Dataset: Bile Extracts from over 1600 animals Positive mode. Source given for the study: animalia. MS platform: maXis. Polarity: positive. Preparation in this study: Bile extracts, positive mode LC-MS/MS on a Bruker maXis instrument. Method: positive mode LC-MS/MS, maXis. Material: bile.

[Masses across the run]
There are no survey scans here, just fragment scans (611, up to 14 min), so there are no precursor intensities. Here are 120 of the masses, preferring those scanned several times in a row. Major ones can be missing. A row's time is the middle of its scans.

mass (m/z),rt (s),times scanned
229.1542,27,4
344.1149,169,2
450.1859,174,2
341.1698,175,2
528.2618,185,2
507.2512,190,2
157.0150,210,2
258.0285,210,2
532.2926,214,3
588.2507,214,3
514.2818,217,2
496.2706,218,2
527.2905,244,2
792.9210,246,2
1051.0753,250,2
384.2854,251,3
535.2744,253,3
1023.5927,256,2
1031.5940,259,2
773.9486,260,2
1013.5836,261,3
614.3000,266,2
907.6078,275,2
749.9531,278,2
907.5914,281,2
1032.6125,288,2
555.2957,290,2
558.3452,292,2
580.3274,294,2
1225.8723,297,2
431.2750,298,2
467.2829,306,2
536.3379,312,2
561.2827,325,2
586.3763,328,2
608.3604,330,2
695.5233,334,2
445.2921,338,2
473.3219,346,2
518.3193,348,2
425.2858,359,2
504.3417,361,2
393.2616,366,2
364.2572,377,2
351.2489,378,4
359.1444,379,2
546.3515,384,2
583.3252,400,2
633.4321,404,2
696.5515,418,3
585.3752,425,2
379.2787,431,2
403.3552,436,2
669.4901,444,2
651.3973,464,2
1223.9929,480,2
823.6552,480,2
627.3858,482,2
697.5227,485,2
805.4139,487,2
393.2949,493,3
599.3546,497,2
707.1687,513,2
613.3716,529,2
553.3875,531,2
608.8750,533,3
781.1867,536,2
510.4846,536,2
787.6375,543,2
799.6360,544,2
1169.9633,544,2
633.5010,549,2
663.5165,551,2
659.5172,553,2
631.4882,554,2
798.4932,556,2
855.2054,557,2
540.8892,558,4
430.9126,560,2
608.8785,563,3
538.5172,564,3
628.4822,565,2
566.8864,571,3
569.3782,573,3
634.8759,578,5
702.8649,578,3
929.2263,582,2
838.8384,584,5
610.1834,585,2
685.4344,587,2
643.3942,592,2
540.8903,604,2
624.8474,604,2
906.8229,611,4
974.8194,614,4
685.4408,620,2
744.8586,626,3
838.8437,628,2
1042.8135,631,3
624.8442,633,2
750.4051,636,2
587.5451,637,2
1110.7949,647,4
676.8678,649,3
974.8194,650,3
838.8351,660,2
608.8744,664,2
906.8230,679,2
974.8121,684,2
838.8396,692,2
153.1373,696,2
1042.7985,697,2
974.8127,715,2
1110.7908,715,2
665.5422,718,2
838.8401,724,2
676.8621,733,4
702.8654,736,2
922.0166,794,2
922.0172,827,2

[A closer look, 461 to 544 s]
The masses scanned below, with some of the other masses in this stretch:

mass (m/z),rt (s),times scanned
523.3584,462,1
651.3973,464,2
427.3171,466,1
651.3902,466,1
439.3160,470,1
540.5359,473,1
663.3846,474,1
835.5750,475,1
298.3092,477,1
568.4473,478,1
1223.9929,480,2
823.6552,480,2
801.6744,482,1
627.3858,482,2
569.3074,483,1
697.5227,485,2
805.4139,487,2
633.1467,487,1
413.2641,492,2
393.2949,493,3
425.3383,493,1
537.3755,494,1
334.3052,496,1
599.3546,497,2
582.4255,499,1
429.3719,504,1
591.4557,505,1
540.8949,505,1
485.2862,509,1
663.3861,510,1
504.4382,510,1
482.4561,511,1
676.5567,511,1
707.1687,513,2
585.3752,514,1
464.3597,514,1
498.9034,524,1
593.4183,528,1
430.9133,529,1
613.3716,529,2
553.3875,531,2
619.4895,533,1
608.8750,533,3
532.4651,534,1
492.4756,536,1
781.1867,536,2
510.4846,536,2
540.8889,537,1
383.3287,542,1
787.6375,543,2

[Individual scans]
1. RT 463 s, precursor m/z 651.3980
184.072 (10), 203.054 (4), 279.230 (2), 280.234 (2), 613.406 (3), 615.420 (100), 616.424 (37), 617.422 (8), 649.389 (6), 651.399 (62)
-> C35H61ClNaO7+; most likely C35H61ClO7 as [M+Na]+. No structure assigned. (p = 0.86).
Candidates for C35H61ClO7 [M+Na]+, with the chance of each:
  46% CCC(CCC(C)C1CCC2C3CC(Cl)C4(O)CC(OC5OC(CO)C(O)C(O)C5O)CCC4(C)C3CCC12C)C(C)C
  54% not listed
Annotated peaks:
  615.420 = C35H60NaO7+ loss of HCl
  651.399 = C35H61ClNaO7+ precursor

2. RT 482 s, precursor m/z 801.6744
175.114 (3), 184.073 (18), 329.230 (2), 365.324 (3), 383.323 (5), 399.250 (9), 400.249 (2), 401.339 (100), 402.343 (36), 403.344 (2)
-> The ion is C54H89O4+. (p = 1.00).
Annotated peaks:
  399.250 = C25H35O4+
  401.339 = C27H45O2+

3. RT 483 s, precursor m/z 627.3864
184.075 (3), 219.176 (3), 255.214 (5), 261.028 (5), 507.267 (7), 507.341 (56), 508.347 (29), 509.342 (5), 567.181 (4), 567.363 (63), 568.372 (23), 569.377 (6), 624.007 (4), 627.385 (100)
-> Ion formula probably C35H56NaO8+. (p = 0.70).
Annotated peaks:
  567.363 = C33H52NaO6+ loss of C2H4O2
  627.385 = C35H56NaO8+ precursor

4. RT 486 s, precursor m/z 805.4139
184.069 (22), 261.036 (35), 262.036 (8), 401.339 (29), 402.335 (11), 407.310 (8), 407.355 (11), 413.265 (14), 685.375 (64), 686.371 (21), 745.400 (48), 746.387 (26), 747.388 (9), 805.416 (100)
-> Ion formula probably C44H62NaO12+. (p = 0.82).
Annotated peaks:
  407.310 = C23H44NaO4+
  805.416 = C44H62NaO12+ precursor

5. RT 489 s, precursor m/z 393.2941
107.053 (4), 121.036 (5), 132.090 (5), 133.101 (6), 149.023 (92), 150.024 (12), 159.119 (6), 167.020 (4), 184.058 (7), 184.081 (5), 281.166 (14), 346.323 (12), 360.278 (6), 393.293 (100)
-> C22H42NaO4+; most likely C22H42O4 as [M+Na]+. No structure assigned.

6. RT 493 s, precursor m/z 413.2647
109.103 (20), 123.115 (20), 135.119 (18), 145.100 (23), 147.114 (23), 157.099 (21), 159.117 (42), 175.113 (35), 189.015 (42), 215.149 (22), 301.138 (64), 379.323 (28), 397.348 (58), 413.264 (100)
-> Tentatively Dioctyl Phthalate, CCCCCCCCOC(=O)c1ccccc1C(=O)OCCCCCCCC or a related isomer (C24H38O4, [M+Na]+). (p = 0.54). Class: Benzene and substituted derivatives. A better scan would help confirm this.
Annotated peaks:
  145.100 = C11H13+
  159.117 = C12H15+
  189.015 = C8H6NaO4+
  301.138 = C16H22NaO4+ loss of C8H16
  413.264 = C24H38NaO4+ precursor

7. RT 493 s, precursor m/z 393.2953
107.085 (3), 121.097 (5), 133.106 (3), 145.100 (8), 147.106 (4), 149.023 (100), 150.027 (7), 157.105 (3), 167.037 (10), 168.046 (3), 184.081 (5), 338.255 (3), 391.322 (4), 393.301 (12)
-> Ion formula probably C22H42NaO4+. A better scan would help confirm this.

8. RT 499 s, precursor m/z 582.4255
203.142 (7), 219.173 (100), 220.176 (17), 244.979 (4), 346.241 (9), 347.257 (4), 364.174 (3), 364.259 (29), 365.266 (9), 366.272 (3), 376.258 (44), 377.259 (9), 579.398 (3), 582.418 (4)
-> Tentative formulas, best first: C35H56N3O4+, score 0.15.

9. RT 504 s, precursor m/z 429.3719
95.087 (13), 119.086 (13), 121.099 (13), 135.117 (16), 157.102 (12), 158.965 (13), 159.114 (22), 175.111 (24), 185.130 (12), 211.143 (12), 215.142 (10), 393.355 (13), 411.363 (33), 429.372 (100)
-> The ion is C29H49O2+.

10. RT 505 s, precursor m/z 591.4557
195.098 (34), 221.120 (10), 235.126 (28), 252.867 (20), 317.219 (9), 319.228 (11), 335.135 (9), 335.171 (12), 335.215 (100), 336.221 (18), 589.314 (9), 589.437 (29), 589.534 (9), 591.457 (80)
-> Ion formula probably C36H63O6+. A better scan would help confirm this. Much of the strong signal is not assigned to this ion.

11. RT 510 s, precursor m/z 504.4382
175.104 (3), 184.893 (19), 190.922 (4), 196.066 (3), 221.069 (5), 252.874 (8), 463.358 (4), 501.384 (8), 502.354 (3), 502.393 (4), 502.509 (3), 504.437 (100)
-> The ion is C30H59NNaO3+. This ion alone may not settle the call.

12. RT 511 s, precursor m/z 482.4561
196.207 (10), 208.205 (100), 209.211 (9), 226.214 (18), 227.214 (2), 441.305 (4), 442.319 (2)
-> C30H60NO3+; most likely C30H59NO3 as [M+H]+. No structure assigned. (p = 0.92). Class: Sphingolipids. A better scan would help confirm this.
Annotated peaks:
  196.207 = C13H26N+
  208.205 = C14H26N+
  226.214 = C14H28NO+

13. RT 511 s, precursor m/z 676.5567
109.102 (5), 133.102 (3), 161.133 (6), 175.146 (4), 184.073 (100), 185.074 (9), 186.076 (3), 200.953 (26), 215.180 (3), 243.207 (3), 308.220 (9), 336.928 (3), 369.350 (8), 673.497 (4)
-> Fragments with one fitting formula: 161.133 C12H17+, 109.102 C8H13+.

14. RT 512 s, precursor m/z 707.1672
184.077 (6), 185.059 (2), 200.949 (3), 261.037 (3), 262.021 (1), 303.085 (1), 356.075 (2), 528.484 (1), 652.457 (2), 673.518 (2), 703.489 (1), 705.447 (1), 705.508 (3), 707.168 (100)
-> Likely siloxane background ion. A better scan would help confirm this. (p = 0.93)

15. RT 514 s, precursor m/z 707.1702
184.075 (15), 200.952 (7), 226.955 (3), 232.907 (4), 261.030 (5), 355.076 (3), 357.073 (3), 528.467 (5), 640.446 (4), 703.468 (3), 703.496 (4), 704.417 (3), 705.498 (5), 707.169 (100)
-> Likely siloxane background ion. A better scan would help confirm this. (p = 0.93)

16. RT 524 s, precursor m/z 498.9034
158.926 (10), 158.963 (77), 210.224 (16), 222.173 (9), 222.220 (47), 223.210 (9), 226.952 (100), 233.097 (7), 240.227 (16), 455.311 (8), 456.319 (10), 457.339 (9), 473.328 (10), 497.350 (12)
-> Likely salt cluster ion. A better scan would help confirm this. (p = 0.75)

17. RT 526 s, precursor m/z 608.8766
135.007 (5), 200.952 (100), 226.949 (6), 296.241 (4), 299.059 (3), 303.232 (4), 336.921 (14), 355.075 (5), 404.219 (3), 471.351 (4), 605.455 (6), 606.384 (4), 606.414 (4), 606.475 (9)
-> Likely inorganic or metal-containing ion. (p = 0.80)

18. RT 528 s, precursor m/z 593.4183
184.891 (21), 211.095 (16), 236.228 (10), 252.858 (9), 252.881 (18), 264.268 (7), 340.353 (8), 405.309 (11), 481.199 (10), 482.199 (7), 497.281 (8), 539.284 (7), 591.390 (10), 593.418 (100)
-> The ion is C36H58NaO5+. A better scan would help confirm this.

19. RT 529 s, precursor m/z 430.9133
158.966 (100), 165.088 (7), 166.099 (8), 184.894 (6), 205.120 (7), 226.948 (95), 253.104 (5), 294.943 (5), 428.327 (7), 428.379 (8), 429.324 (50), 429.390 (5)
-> Likely salt cluster ion. (p = 0.80)

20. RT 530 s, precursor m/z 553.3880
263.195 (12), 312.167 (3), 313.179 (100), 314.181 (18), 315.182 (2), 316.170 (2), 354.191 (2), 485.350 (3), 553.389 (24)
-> C30H58NaO5S+; most likely C30H58O5S as [M+Na]+. No structure assigned. (p = 0.70).
Candidates for C30H58O5S [M+Na]+, with the chance of each:
  37% Didodecyl 3,3'-sulphinylbispropionate, CCCCCCCCCCCCOC(=O)CC[S+]([O-])CCC(=O)OCCCCCCCCCCCC
  63% not listed
Annotated peaks:
  313.179 = C15H30NaO3S+
  553.389 = C30H58NaO5S+ precursor

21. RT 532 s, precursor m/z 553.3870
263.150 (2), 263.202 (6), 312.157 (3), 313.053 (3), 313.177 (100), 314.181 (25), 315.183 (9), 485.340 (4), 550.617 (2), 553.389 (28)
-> Ion formula probably C30H58NaO5S+. (p = 0.71).
Candidates for C30H58O5S [M+Na]+, with the chance of each:
  37% Didodecyl 3,3'-sulphinylbispropionate, CCCCCCCCCCCCOC(=O)CC[S+]([O-])CCC(=O)OCCCCCCCCCCCC
  63% not listed
Annotated peaks:
  263.202 = C14H31O2S+
  313.177 = C15H30NaO3S+
  553.389 = C30H58NaO5S+ precursor

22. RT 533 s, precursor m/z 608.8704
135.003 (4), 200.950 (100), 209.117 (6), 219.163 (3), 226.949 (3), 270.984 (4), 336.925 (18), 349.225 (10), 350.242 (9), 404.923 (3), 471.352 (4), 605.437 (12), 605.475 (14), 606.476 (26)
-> Likely inorganic or metal-containing ion. A better scan would help confirm this. (p = 0.65)

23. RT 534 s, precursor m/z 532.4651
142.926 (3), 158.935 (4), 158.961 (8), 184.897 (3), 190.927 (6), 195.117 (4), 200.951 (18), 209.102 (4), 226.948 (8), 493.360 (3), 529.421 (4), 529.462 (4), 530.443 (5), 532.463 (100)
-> The ion is C32H63NNaO3+. This ion alone may not settle the call.

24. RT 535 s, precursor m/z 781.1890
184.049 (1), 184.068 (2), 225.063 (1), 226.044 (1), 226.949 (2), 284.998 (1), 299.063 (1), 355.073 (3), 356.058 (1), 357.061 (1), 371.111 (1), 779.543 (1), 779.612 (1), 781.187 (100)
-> Likely siloxane background ion. A better scan would help confirm this. (p = 0.93)

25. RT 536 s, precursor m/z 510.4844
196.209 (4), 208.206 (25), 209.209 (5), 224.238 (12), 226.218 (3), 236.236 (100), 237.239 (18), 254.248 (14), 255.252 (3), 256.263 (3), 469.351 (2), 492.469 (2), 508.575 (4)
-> Likely the lipid Cer 32:1;O2 (C32H63NO3, [M+H]+). (p = 0.81).
Annotated peaks:
  208.206 = C14H26N+
  224.238 = C15H30N+
  236.236 = C16H30N+
  254.248 = C16H32NO+

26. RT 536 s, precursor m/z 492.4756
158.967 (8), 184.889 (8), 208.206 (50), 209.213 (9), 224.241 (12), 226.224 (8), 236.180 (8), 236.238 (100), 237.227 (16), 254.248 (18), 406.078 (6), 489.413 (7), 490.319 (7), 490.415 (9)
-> Comes out with scan 25, and the two masses fit one molecule, C32H63NO3, as [M+H]+ there and [M+H-H2O]+ here. That would make the ion C32H62NO2+.
Annotated peaks:
  208.206 = C14H26N+
  236.238 = C16H30N+
  254.248 = C16H32NO+

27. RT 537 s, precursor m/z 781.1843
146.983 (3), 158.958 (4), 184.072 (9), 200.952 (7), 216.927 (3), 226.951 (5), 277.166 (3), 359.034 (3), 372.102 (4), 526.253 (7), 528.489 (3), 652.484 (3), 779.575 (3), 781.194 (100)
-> Likely siloxane background ion. A better scan would help confirm this. (p = 0.93)

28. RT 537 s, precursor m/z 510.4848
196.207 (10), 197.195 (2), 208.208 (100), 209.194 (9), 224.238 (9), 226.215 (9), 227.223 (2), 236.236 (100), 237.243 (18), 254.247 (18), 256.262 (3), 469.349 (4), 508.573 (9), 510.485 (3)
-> Tentatively the lipid Cer 32:1;O2 (C32H63NO3, [M+H]+). A better scan would help confirm this. (p = 0.70).
Annotated peaks:
  224.238 = C15H30N+
  226.215 = C14H28NO+
  236.236 = C16H30N+
  254.247 = C16H32NO+
  510.485 = C32H64NO3+ precursor

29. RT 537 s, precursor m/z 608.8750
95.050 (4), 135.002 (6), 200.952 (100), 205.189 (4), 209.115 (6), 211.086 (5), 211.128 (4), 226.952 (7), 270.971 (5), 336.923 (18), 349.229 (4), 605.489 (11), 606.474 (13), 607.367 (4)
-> Likely inorganic or metal-containing ion. (p = 0.80)

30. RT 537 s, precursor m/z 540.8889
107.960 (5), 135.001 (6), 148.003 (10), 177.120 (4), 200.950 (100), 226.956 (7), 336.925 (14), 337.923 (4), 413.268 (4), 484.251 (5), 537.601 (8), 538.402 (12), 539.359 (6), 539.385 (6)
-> Likely inorganic or metal-containing ion. A better scan would help confirm this. (p = 0.76)

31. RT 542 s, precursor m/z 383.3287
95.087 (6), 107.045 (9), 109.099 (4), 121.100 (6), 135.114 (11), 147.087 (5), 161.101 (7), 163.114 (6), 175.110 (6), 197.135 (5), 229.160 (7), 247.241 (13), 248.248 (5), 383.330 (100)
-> Ion formula probably C27H43O+.

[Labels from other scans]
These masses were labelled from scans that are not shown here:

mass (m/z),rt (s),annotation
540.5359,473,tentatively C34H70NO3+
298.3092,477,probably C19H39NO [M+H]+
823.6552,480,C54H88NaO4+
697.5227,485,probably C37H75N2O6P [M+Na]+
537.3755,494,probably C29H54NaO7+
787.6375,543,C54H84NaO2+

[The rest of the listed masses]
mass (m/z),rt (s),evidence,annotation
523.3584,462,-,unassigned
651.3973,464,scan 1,probably C35H61ClO7 [M+Na]+
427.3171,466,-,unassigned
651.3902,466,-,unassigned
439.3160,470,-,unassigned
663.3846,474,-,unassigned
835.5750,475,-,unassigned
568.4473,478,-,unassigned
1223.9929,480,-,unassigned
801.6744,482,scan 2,C54H89O4+
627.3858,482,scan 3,tentatively C35H56NaO8+
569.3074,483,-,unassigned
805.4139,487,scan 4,tentatively C44H62NaO12+
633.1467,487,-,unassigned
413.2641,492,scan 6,"tentatively Dioctyl Phthalate or an isomer, C24H38O4 [M+Na]+, usually a lab contaminant"
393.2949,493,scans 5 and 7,probably C22H42O4 [M+Na]+
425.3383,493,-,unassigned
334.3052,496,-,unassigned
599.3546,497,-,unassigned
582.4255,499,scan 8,unassigned
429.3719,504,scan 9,probably C29H49O2+
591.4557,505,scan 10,tentatively C36H63O6+ (the spectrum may be mixed)
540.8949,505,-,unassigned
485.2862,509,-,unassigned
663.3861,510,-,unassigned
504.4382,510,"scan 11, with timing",probably [M+Na]+ of the molecule that gives 482.4561 (C30H59NO3)
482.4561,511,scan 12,probably C30H59NO3 [M+H]+
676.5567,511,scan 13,unassigned
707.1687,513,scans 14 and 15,probably a siloxane background ion
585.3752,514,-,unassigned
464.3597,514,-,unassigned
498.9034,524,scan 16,probably a salt cluster ion
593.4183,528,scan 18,probably C36H58NaO5+
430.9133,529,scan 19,probably a salt cluster ion
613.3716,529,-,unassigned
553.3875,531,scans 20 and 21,probably C30H58O5S [M+Na]+
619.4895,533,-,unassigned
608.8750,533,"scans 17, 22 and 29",probably an inorganic or metal-containing ion
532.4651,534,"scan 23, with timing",probably [M+Na]+ of the molecule that gives 510.4846 (likely Cer 32:1;O2)
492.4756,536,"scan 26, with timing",probably [M+H-H2O]+ of the molecule that gives 510.4846 (likely Cer 32:1;O2)
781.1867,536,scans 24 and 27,probably a siloxane background ion
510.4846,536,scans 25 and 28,"likely Cer 32:1;O2, C32H63NO3 [M+H]+"
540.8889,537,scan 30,probably an inorganic or metal-containing ion
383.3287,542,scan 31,tentatively C27H43O+

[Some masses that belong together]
- At 511 s, 2 masses probably come from one molecule, C30H59NO3: 482.4561 [M+H]+ and 504.4382 [M+Na]+.
- At 536 s, 3 masses probably come from one molecule, likely Cer 32:1;O2 (C32H63NO3): 510.4846 [M+H]+, 532.4651 [M+Na]+ and 492.4756 [M+H-H2O]+.